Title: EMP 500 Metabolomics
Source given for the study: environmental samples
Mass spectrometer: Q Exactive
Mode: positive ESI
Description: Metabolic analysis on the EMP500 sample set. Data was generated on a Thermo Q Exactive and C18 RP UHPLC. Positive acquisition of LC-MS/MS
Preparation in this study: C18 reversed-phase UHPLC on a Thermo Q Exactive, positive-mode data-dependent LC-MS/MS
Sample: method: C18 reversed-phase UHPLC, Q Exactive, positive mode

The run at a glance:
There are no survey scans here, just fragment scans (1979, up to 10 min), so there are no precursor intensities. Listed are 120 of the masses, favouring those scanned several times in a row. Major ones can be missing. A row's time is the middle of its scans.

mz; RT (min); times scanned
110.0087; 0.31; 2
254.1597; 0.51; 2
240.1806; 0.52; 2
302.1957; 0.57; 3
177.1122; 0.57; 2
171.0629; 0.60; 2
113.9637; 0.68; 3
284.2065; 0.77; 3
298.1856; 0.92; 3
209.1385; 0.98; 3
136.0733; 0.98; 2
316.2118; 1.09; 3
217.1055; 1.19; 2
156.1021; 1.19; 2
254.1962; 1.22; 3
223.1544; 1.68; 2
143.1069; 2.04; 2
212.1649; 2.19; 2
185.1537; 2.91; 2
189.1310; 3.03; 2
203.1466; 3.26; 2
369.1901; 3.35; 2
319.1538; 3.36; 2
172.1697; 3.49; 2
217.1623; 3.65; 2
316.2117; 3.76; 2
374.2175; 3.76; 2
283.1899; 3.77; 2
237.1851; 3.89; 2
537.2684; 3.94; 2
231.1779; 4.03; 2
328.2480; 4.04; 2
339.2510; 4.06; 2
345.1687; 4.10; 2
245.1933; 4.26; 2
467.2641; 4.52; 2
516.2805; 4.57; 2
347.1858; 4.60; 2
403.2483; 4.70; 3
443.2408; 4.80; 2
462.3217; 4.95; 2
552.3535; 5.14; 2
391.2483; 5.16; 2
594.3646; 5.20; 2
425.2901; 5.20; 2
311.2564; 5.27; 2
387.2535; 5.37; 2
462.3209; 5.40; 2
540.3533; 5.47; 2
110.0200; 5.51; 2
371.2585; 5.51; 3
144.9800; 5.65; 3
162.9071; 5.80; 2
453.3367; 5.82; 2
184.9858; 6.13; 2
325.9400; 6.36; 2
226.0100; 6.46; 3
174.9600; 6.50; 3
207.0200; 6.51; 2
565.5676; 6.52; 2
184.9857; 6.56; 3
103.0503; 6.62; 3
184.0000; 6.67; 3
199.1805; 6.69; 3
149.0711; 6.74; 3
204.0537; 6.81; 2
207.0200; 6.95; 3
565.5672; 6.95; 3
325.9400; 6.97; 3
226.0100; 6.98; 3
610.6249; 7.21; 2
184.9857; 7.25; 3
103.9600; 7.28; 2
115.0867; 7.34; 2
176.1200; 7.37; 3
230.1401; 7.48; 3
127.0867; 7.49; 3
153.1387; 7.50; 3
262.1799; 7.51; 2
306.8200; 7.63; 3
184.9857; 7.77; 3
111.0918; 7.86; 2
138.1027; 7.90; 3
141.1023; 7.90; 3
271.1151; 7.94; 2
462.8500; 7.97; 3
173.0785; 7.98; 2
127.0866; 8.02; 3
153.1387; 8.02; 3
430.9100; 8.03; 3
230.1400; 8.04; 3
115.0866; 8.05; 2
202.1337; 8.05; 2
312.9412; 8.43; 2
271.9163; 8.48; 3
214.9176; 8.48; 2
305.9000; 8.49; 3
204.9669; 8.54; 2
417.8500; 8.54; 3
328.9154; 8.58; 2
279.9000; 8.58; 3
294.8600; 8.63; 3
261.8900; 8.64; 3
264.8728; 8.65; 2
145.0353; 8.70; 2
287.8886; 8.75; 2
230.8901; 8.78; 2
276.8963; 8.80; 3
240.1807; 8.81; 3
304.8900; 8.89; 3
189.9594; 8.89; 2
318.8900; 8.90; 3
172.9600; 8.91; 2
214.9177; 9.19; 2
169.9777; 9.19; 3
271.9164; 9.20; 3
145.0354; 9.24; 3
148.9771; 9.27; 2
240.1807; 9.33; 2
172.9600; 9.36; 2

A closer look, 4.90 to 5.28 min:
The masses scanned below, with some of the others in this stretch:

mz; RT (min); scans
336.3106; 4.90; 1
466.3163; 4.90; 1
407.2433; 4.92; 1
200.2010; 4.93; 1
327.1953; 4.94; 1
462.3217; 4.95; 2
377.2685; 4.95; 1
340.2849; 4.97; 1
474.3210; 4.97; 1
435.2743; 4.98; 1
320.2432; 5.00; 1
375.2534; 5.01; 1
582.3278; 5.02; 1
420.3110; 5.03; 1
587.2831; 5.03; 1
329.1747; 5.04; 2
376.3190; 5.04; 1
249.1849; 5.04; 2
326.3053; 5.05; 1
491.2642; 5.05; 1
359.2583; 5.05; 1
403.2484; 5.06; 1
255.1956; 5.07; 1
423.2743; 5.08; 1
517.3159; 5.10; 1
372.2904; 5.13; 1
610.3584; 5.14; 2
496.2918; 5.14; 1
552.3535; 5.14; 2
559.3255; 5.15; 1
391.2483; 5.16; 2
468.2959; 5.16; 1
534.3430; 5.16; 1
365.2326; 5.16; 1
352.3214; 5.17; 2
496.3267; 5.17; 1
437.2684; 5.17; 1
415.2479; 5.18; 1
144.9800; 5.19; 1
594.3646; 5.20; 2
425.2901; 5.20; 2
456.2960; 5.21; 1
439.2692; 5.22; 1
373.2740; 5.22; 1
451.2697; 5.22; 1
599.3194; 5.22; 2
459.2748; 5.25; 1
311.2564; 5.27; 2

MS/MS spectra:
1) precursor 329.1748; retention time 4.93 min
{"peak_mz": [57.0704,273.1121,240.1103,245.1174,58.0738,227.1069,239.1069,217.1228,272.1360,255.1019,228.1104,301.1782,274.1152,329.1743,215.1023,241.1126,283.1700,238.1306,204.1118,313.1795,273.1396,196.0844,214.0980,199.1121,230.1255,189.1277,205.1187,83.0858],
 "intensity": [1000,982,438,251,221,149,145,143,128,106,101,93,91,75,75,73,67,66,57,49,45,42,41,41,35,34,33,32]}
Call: Ion formula C20H25O4+; adduct and structure open. Confidence 1.00.
Peaks: m/z 57.0704 C4H9+ | m/z 199.1121 C14H15O+ | m/z 217.1228 C14H17O2+ | m/z 227.1069 C15H15O2+ | m/z 239.1069 C16H15O2+ (loss of C4H10O2) | m/z 245.1174 C15H17O3+ (loss of C5H8O) | m/z 255.1019 C16H15O3+ (loss of C4H10O) | m/z 273.1121 C16H17O4+ (loss of C4H8) | m/z 283.1700 C19H23O2+ (loss of CH2O2) | m/z 301.1782 C19H25O3+ (loss of CO) | m/z 329.1743 C20H25O4+ precursor

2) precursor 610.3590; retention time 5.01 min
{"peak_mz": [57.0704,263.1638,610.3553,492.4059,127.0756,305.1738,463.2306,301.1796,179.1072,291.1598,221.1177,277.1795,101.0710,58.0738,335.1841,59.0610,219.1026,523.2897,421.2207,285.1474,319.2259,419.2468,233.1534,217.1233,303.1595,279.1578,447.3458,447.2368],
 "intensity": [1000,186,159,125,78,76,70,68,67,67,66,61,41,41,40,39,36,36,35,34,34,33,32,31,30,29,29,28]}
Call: Ion formula probably C32H52NO10+. Another ion of the same compound would help confirm this. Confidence 0.73.
Peaks: m/z 57.0704 C4H9+ | m/z 127.0756 C7H11O2+ | m/z 179.1072 C11H15O2+ | m/z 221.1177 C13H17O3+ | m/z 263.1638 C16H23O3+ | m/z 277.1795 C17H25O3+ | m/z 291.1598 C17H23O4+ | m/z 301.1796 C19H25O3+ | m/z 305.1738 C18H25O4+ | m/z 335.1841 C19H27O5+ | m/z 463.2306 C25H35O8+ | m/z 610.3553 C32H52NO10+ precursor

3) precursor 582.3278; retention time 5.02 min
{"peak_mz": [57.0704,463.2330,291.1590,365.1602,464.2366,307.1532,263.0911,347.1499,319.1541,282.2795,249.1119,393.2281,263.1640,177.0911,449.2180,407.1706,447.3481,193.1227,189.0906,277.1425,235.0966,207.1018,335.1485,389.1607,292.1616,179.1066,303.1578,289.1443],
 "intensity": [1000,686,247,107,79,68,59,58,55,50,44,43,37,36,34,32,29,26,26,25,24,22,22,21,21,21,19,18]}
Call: By mass alone: 57.0704 C4H9+. Formula candidates: C30H48NO10+, score 0.31. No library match.

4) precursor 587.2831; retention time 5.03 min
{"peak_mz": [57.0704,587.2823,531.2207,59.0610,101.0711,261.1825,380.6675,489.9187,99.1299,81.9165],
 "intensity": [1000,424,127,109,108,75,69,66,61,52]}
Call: Ion formula probably C30H44NaO10+. Confidence 0.65.
Peaks: m/z 57.0704 C4H9+ | m/z 261.1825 C15H26NaO2+ | m/z 531.2207 C26H36NaO10+ (loss of C4H8) | m/z 587.2823 C30H44NaO10+ precursor

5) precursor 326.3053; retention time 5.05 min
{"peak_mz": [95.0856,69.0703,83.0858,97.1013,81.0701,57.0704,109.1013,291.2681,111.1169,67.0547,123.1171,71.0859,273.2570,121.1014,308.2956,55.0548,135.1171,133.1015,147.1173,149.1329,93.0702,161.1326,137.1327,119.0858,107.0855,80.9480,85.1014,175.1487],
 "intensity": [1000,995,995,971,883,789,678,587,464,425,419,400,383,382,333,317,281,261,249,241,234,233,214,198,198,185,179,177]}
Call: Ion formula C20H40NO2+; adduct and structure open. Confidence 1.00.
Peaks: m/z 55.0548 C4H7+ | m/z 57.0704 C4H9+ | m/z 67.0547 C5H7+ | m/z 69.0703 C5H9+ | m/z 71.0859 C5H11+ | m/z 81.0701 C6H9+ | m/z 83.0858 C6H11+ | m/z 85.1014 C6H13+ | m/z 93.0702 C7H9+ | m/z 95.0856 C7H11+ | m/z 97.1013 C7H13+ | m/z 107.0855 C8H11+ | m/z 109.1013 C8H13+ | m/z 111.1169 C8H15+ | m/z 119.0858 C9H11+ | m/z 121.1014 C9H13+ | m/z 123.1171 C9H15+ | m/z 133.1015 C10H13+ | m/z 135.1171 C10H15+ | m/z 137.1327 C10H17+ | m/z 147.1173 C11H15+ | m/z 149.1329 C11H17+ | m/z 161.1326 C12H17+ | m/z 175.1487 C13H19+ | m/z 273.2570 C20H33+ (loss of 2 H2O + NH3) | m/z 291.2681 C20H35O+ (loss of H2O + NH3) | m/z 308.2956 C20H38NO+ (loss of H2O)

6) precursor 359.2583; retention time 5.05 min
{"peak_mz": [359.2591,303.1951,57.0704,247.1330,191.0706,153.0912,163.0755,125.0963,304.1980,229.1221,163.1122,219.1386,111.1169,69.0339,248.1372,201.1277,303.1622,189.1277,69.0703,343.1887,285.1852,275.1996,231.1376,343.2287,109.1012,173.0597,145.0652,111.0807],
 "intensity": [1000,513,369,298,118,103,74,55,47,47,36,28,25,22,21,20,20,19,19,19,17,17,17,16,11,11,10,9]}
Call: Ion C23H35O3+, likely [M+H]+ of C23H34O3; structure open. Confidence 0.98.
Peaks: m/z 57.0704 C4H9+ | m/z 69.0339 C4H5O+ | m/z 111.1169 C8H15+ | m/z 125.0963 C8H13O+ | m/z 153.0912 C9H13O2+ | m/z 163.0755 C10H11O2+ | m/z 163.1122 C11H15O+ | m/z 191.0706 C11H11O3+ | m/z 219.1386 C14H19O2+ | m/z 229.1221 C15H17O2+ | m/z 247.1330 C15H19O3+ | m/z 303.1951 C19H27O3+ (loss of C4H8) | m/z 359.2591 C23H35O3+ precursor

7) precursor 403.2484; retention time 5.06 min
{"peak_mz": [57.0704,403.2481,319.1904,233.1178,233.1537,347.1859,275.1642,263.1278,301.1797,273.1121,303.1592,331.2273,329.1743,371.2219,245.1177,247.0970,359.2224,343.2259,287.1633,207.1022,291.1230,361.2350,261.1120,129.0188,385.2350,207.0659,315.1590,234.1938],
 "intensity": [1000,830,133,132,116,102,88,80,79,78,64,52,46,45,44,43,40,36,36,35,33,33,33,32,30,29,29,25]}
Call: Ion formula probably C24H35O5+. Confidence 0.84.
Peaks: m/z 57.0704 C4H9+ | m/z 233.1178 C14H17O3+ | m/z 233.1537 C15H21O2+ | m/z 245.1177 C15H17O3+ | m/z 247.0970 C14H15O4+ | m/z 263.1278 C15H19O4+ | m/z 273.1121 C16H17O4+ | m/z 275.1642 C17H23O3+ | m/z 301.1797 C19H25O3+ | m/z 303.1592 C18H23O4+ | m/z 319.1904 C19H27O4+ (loss of C5H8O) | m/z 329.1743 C20H25O4+ (loss of C4H10O) | m/z 331.2273 C21H31O3+ (loss of C3H4O2) | m/z 347.1859 C20H27O5+ (loss of C4H8) | m/z 371.2219 C23H31O4+ (loss of CH4O) | m/z 403.2481 C24H35O5+ precursor

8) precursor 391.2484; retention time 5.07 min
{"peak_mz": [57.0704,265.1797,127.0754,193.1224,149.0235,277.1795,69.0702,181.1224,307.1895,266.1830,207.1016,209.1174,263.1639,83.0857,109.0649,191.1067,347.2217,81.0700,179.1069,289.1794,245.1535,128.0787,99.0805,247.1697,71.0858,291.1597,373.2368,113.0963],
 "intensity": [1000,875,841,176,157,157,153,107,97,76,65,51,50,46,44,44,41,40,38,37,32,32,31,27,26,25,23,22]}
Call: Ion C23H35O5+, likely [M+H]+ of C23H34O5; structure open. Confidence 0.74.
Peaks: m/z 57.0704 C4H9+ | m/z 69.0702 C5H9+ | m/z 81.0700 C6H9+ | m/z 83.0857 C6H11+ | m/z 109.0649 C7H9O+ | m/z 127.0754 C7H11O2+ | m/z 149.0235 C8H5O3+ | m/z 181.1224 C11H17O2+ | m/z 191.1067 C12H15O2+ | m/z 193.1224 C12H17O2+ | m/z 207.1016 C12H15O3+ | m/z 209.1174 C12H17O3+ | m/z 263.1639 C16H23O3+ | m/z 265.1797 C16H25O3+ | m/z 277.1795 C17H25O3+ | m/z 307.1895 C18H27O4+ (loss of C5H8O) | m/z 347.2217 C21H31O4+ (loss of C2H4O)

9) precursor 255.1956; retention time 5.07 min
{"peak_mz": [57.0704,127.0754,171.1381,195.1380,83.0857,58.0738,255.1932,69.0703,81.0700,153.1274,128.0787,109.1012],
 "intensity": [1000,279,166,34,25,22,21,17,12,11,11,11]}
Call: Ion C15H27O3+, likely [M+H]+ of C15H26O3; structure open. Confidence 0.87.
Peaks: m/z 57.0704 C4H9+ | m/z 127.0754 C7H11O2+ | m/z 171.1381 C10H19O2+ (loss of C5H8O) | m/z 255.1932 C15H27O3+ precursor

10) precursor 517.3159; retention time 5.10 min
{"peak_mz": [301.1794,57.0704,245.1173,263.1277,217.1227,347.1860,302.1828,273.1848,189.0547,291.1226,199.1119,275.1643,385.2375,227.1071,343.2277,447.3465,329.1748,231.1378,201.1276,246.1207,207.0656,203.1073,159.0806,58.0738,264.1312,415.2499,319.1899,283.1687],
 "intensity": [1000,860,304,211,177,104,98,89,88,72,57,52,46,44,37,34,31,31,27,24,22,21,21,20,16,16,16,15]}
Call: Ion formula probably C30H45O7+. Another ion of the same compound would help confirm this. Confidence 0.90.
Peaks: m/z 57.0704 C4H9+ | m/z 189.0547 C11H9O3+ | m/z 199.1119 C14H15O+ | m/z 217.1227 C14H17O2+ | m/z 227.1071 C15H15O2+ | m/z 245.1173 C15H17O3+ | m/z 263.1277 C15H19O4+ | m/z 273.1848 C18H25O2+ | m/z 275.1643 C17H23O3+ | m/z 291.1226 C16H19O5+ | m/z 301.1794 C19H25O3+ | m/z 347.1860 C20H27O5+ | m/z 385.2375 C24H33O4+

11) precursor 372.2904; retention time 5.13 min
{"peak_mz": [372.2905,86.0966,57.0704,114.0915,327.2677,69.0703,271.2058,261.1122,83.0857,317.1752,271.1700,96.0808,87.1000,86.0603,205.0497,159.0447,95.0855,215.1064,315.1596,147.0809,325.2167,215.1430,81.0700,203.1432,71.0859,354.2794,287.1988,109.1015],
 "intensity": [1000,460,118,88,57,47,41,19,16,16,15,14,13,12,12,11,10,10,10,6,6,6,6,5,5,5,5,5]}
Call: Ion formula C24H38NO2+; adduct and structure open. Confidence 0.99.
Peaks: m/z 57.0704 C4H9+ | m/z 69.0703 C5H9+ | m/z 86.0966 C5H12N+ | m/z 114.0915 C6H12NO+ | m/z 271.2058 C19H27O+ | m/z 327.2677 C23H35O+ (loss of CH3NO) | m/z 372.2905 C24H38NO2+ precursor

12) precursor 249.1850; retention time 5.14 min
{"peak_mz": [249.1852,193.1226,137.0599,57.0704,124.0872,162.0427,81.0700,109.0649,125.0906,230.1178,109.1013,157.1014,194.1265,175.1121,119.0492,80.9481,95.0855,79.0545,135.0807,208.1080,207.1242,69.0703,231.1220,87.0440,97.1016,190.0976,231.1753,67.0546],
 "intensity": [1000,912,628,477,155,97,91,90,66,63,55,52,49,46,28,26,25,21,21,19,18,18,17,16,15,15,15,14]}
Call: [M+H]+ of C16H24O2; best candidate, uncertain: 3',5'-Bis(tert-butyl)-4'-hydroxyacetophenone, CC(=O)c1cc(C(C)(C)C)c(O)c(C(C)(C)C)c1. Confidence 0.69.
Candidates for C16H24O2 [M+H]+, with the chance of each: 3',5'-Bis(tert-butyl)-4'-hydroxyacetophenone, CC(=O)c1cc(C(C)(C)C)c(O)c(C(C)(C)C)c1: 0.69 | methyl 3,5-ditert-butylbenzoate, COC(=O)c1cc(C(C)(C)C)cc(C(C)(C)C)c1: 0.06 | 3,5-ditert-butyl-2-methoxybenzaldehyde, COc1c(C=O)cc(C(C)(C)C)cc1C(C)(C)C: 0.04 | not listed: 0.21
Peaks: m/z 57.0704 C4H9+ | m/z 81.0700 C6H9+ | m/z 109.0649 C7H9O+ | m/z 109.1013 C8H13+ | m/z 137.0599 C8H9O2+ | m/z 175.1121 C12H15O+ (loss of C4H10O) | m/z 193.1226 C12H17O2+ (loss of C4H8) | m/z 249.1852 C16H25O2+ precursor

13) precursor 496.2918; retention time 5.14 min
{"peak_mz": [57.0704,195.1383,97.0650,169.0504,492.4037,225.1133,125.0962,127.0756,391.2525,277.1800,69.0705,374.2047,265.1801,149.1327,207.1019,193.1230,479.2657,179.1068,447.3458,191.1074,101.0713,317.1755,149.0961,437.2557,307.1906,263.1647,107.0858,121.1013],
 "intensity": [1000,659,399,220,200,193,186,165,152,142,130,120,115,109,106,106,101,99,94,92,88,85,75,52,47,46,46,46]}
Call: Losses from the precursor: NH3 to 479.2657. Formula candidates: C26H42NO8+, score 0.60; C27H38N5O4+, score 0.22. Under C26H42NO8+: fragment formulas: 479.2657 C26H39O8+, 437.2557 C24H37O7+, 317.1755 C19H25O4+, 307.1906 C18H27O4+, 277.1800 C17H25O3+, 265.1801 C16H25O3+, 263.1647 C16H23O3+, 225.1133 C12H17O4+, 207.1019 C12H15O3+, 195.1383 C12H19O2+, 193.1230 C12H17O2+, 191.1074 C12H15O2+, 179.1068 C11H15O2+, 169.0504 C8H9O4+, 149.1327 C11H17+, 149.0961 C10H13O+, 127.0756 C7H11O2+, 125.0962 C8H13O+, 121.1013 C9H13+, 107.0858 C8H11+, 97.0650 C6H9O+, 69.0705 C5H9+, 57.0704 C4H9+. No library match.

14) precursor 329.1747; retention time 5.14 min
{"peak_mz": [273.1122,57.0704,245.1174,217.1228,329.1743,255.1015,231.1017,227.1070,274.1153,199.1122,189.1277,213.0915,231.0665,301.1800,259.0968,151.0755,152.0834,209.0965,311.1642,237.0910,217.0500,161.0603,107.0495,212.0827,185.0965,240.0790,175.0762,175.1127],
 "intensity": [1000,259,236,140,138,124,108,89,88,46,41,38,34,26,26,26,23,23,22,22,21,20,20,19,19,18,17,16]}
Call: Ion formula C20H25O4+; adduct and structure open. Confidence 1.00.
Peaks: m/z 57.0704 C4H9+ | m/z 189.1277 C13H17O+ | m/z 199.1122 C14H15O+ | m/z 217.1228 C14H17O2+ | m/z 227.1070 C15H15O2+ | m/z 231.1017 C14H15O3+ (loss of C6H10O) | m/z 245.1174 C15H17O3+ (loss of C5H8O) | m/z 255.1015 C16H15O3+ (loss of C4H10O) | m/z 273.1122 C16H17O4+ (loss of C4H8) | m/z 329.1743 C20H25O4+ precursor

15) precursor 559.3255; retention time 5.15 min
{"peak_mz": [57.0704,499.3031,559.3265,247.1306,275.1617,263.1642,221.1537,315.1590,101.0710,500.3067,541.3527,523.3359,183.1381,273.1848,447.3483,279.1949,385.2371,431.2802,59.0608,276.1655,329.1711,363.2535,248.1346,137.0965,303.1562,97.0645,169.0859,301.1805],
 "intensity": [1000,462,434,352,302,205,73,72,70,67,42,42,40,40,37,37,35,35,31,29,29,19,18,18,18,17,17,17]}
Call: Ion formula probably C32H47O8+. Confidence 0.57.
Peaks: m/z 57.0704 C4H9+ | m/z 183.1381 C11H19O2+ | m/z 221.1537 C14H21O2+ | m/z 263.1642 C16H23O3+ | m/z 273.1848 C18H25O2+ | m/z 315.1590 C19H23O4+ | m/z 499.3031 C30H43O6+ (loss of C2H4O2) | m/z 559.3265 C32H47O8+ precursor

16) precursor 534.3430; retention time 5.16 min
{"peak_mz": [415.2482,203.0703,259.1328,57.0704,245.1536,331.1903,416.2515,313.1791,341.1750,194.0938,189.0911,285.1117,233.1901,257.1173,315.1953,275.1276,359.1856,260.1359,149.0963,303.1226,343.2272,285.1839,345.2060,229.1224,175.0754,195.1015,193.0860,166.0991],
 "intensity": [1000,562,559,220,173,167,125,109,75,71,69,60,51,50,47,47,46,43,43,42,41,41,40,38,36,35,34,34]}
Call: Ion C30H48NO7+, likely [M+NH4]+ of C30H44O7; structure open. Confidence 0.97.
Peaks: m/z 57.0704 C4H9+ | m/z 149.0963 C10H13O+ | m/z 189.0911 C12H13O2+ | m/z 203.0703 C12H11O3+ | m/z 233.1901 C16H25O+ | m/z 245.1536 C16H21O2+ | m/z 257.1173 C16H17O3+ | m/z 259.1328 C16H19O3+ | m/z 275.1276 C16H19O4+ | m/z 285.1117 C17H17O4+ | m/z 285.1839 C19H25O2+ | m/z 303.1226 C17H19O5+ | m/z 313.1791 C20H25O3+ | m/z 315.1953 C20H27O3+ | m/z 331.1903 C20H27O4+ | m/z 343.2272 C22H31O3+ | m/z 359.1856 C21H27O5+ | m/z 415.2482 C25H35O5+

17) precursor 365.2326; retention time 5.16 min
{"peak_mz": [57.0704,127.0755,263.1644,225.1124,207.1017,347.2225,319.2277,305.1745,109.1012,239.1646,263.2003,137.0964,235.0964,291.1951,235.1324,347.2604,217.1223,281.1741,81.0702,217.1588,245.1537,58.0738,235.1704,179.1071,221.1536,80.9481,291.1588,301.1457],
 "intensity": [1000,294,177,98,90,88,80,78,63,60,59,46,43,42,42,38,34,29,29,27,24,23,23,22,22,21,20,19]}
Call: Ion C21H33O5+, likely [M+H]+ of C21H32O5; structure open. Confidence 0.94.
Candidates for C21H32O5 [M+H]+, with the chance of each: CCC(C)C(=O)C1C(=O)C(CC=C(C)C)C(O)(C(=O)CCC(C)C)C1=O: 0.39 | CC(C)=CCC1C(=O)C(C(=O)CC(C)C)C(=O)C1(O)C(=O)CCC(C)C: 0.21 | CCC(C)C(=O)C1C(=O)C(CC=C(C)C)C(=O)C(O)(CCC(C)C)C1=O: 0.04 | not listed: 0.36
Peaks: m/z 57.0704 C4H9+ | m/z 109.1012 C8H13+ | m/z 127.0755 C7H11O2+ | m/z 137.0964 C9H13O+ | m/z 207.1017 C12H15O3+ | m/z 225.1124 C12H17O4+ | m/z 235.0964 C13H15O4+ | m/z 235.1324 C14H19O3+ | m/z 239.1646 C14H23O3+ | m/z 263.1644 C16H23O3+ | m/z 263.2003 C17H27O2+ | m/z 291.1951 C18H27O3+ (loss of C3H6O2) | m/z 305.1745 C18H25O4+ (loss of C3H8O) | m/z 319.2277 C20H31O3+ (loss of CH2O2) | m/z 347.2225 C21H31O4+ (loss of H2O)

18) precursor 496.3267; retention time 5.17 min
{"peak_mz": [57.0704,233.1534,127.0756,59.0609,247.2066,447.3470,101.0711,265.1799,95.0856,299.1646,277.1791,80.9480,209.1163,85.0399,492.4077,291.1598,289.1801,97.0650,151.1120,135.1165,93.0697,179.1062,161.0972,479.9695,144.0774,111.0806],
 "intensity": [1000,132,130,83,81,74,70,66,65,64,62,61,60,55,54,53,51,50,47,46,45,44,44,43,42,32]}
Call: By mass alone: 101.0711 C4H9N2O+, 95.0856 C7H11+, 85.0399 C3H5N2O+, 59.0609 C2H7N2+, 57.0704 C4H9+. No confident formula. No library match.

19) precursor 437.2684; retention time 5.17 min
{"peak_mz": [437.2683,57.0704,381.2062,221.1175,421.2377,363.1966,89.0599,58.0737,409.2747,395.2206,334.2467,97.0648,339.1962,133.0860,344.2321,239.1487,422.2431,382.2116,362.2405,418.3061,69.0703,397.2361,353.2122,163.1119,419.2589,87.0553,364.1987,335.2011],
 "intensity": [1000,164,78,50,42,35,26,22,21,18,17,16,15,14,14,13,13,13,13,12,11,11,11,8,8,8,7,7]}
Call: Ion formula probably C28H37O4+. A better scan would help confirm this. Confidence 0.60.
Candidates for C28H36O4 [M+H]+, with the chance of each: Azadirone, CC(=O)OC1CC2C(C)(C)C(=O)C=CC2(C)C2CCC3(C)C(=CCC3c3ccoc3)C12C: 0.15 | not listed: 0.85
Peaks: m/z 57.0704 C4H9+ | m/z 69.0703 C5H9+ | m/z 97.0648 C6H9O+ | m/z 163.1119 C11H15O+ | m/z 221.1175 C13H17O3+ | m/z 335.2011 C23H27O2+ | m/z 339.1962 C22H27O3+ (loss of C6H10O) | m/z 353.2122 C23H29O3+ (loss of C5H8O) | m/z 363.1966 C24H27O3+ (loss of C4H10O) | m/z 381.2062 C24H29O4+ (loss of C4H8) | m/z 395.2206 C25H31O4+ (loss of C3H6) | m/z 397.2361 C25H33O4+ (loss of C3H4) | m/z 409.2747 C27H37O3+ (loss of CO) | m/z 419.2589 C28H35O3+ (loss of H2O) | m/z 421.2377 C27H33O4+ (loss of CH4) | m/z 437.2683 C28H37O4+ precursor

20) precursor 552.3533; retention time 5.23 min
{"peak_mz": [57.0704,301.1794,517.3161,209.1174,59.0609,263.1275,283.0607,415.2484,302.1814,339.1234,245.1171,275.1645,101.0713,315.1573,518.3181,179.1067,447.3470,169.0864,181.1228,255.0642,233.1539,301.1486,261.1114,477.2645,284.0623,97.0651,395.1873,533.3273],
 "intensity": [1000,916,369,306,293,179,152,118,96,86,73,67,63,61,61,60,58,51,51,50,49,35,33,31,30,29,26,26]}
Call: Ion formula probably C30H50NO8+. Another ion of the same compound would help confirm this. Confidence 0.66.
Peaks: m/z 57.0704 C4H9+ | m/z 169.0864 C9H13O3+ | m/z 179.1067 C11H15O2+ | m/z 181.1228 C11H17O2+ | m/z 209.1174 C12H17O3+ | m/z 233.1539 C15H21O2+ | m/z 245.1171 C15H17O3+ | m/z 255.0642 C15H11O4+ | m/z 263.1275 C15H19O4+ | m/z 275.1645 C17H23O3+ | m/z 283.0607 C16H11O5+ | m/z 301.1794 C19H25O3+ | m/z 447.3470 C28H47O4+ | m/z 517.3161 C30H45O7+ (loss of H2O + NH3)

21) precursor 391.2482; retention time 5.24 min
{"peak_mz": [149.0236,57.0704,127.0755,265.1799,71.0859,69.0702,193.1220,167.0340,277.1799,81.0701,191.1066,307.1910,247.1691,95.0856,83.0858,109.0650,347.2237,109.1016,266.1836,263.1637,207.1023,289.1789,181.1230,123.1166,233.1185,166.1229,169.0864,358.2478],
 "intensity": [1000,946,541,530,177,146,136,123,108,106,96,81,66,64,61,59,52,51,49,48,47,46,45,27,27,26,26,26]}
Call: Ion formula C23H35O5+; adduct and structure open. Confidence 0.99.
Peaks: m/z 57.0704 C4H9+ | m/z 69.0702 C5H9+ | m/z 71.0859 C5H11+ | m/z 81.0701 C6H9+ | m/z 83.0858 C6H11+ | m/z 95.0856 C7H11+ | m/z 109.0650 C7H9O+ | m/z 109.1016 C8H13+ | m/z 127.0755 C7H11O2+ | m/z 149.0236 C8H5O3+ | m/z 167.0340 C8H7O4+ | m/z 181.1230 C11H17O2+ | m/z 191.1066 C12H15O2+ | m/z 193.1220 C12H17O2+ | m/z 207.1023 C12H15O3+ | m/z 247.1691 C16H23O2+ | m/z 263.1637 C16H23O3+ | m/z 265.1799 C16H25O3+ | m/z 277.1799 C17H25O3+ | m/z 289.1789 C18H25O3+ | m/z 307.1910 C18H27O4+ (loss of C5H8O) | m/z 347.2237 C21H31O4+ (loss of C2H4O)

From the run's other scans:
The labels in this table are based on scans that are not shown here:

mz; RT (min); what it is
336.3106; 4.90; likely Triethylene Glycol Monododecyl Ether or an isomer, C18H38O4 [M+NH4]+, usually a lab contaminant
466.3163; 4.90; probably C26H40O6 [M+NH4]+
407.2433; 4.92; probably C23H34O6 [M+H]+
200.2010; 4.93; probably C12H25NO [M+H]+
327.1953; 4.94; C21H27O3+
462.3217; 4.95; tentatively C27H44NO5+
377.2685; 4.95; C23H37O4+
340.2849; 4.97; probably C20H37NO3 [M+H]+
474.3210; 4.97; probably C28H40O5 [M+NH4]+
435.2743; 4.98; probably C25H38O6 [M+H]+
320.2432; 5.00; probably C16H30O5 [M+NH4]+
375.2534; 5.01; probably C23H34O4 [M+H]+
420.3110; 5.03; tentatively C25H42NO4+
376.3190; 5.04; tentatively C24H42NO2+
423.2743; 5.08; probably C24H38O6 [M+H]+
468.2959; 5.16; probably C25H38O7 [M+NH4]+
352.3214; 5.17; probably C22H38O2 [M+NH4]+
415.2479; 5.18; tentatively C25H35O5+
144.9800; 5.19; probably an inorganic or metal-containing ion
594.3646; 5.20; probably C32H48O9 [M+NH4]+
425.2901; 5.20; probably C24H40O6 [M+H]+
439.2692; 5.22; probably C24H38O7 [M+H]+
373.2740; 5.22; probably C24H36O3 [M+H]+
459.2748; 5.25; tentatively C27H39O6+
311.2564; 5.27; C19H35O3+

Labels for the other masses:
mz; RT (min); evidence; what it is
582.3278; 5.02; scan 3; unlabelled
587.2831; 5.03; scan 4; tentatively C30H44NaO10+
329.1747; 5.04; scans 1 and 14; C20H25O4+
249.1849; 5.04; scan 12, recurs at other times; tentatively 3',5'-Bis(tert-butyl)-4'-hydroxyacetophenone, C16H24O2 [M+H]+, usually a lab contaminant (perhaps background, or a peak's tail)
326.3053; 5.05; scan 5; C20H40NO2+
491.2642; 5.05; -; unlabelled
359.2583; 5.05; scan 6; probably C23H34O3 [M+H]+
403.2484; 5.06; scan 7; tentatively C24H35O5+
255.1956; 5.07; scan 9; probably C15H26O3 [M+H]+
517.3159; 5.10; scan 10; tentatively C30H45O7+
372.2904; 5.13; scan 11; C24H38NO2+
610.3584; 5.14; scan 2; tentatively C32H52NO10+
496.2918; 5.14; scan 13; unlabelled
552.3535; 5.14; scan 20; tentatively C30H50NO8+
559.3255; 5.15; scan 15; tentatively C32H47O8+
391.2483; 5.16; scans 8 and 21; probably C23H34O5 [M+H]+
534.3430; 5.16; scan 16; probably C30H44O7 [M+NH4]+
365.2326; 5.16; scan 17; probably C21H32O5 [M+H]+
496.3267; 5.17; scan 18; unlabelled
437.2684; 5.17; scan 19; tentatively C28H37O4+
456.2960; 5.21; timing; probably [M+NH4]+ of the molecule that gives 439.2692 (C24H38O7)
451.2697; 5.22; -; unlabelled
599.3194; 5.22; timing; probably [M+Na]+ of the molecule that gives 594.3646 (C32H48O9)

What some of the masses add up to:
- At 5.20 min, 2 masses probably come from one molecule, C32H48O9: 594.3646 [M+NH4]+ and 599.3194 [M+Na]+.
- At 5.22 min, 2 masses probably come from one molecule, C24H38O7: 439.2692 [M+H]+ and 456.2960 [M+NH4]+.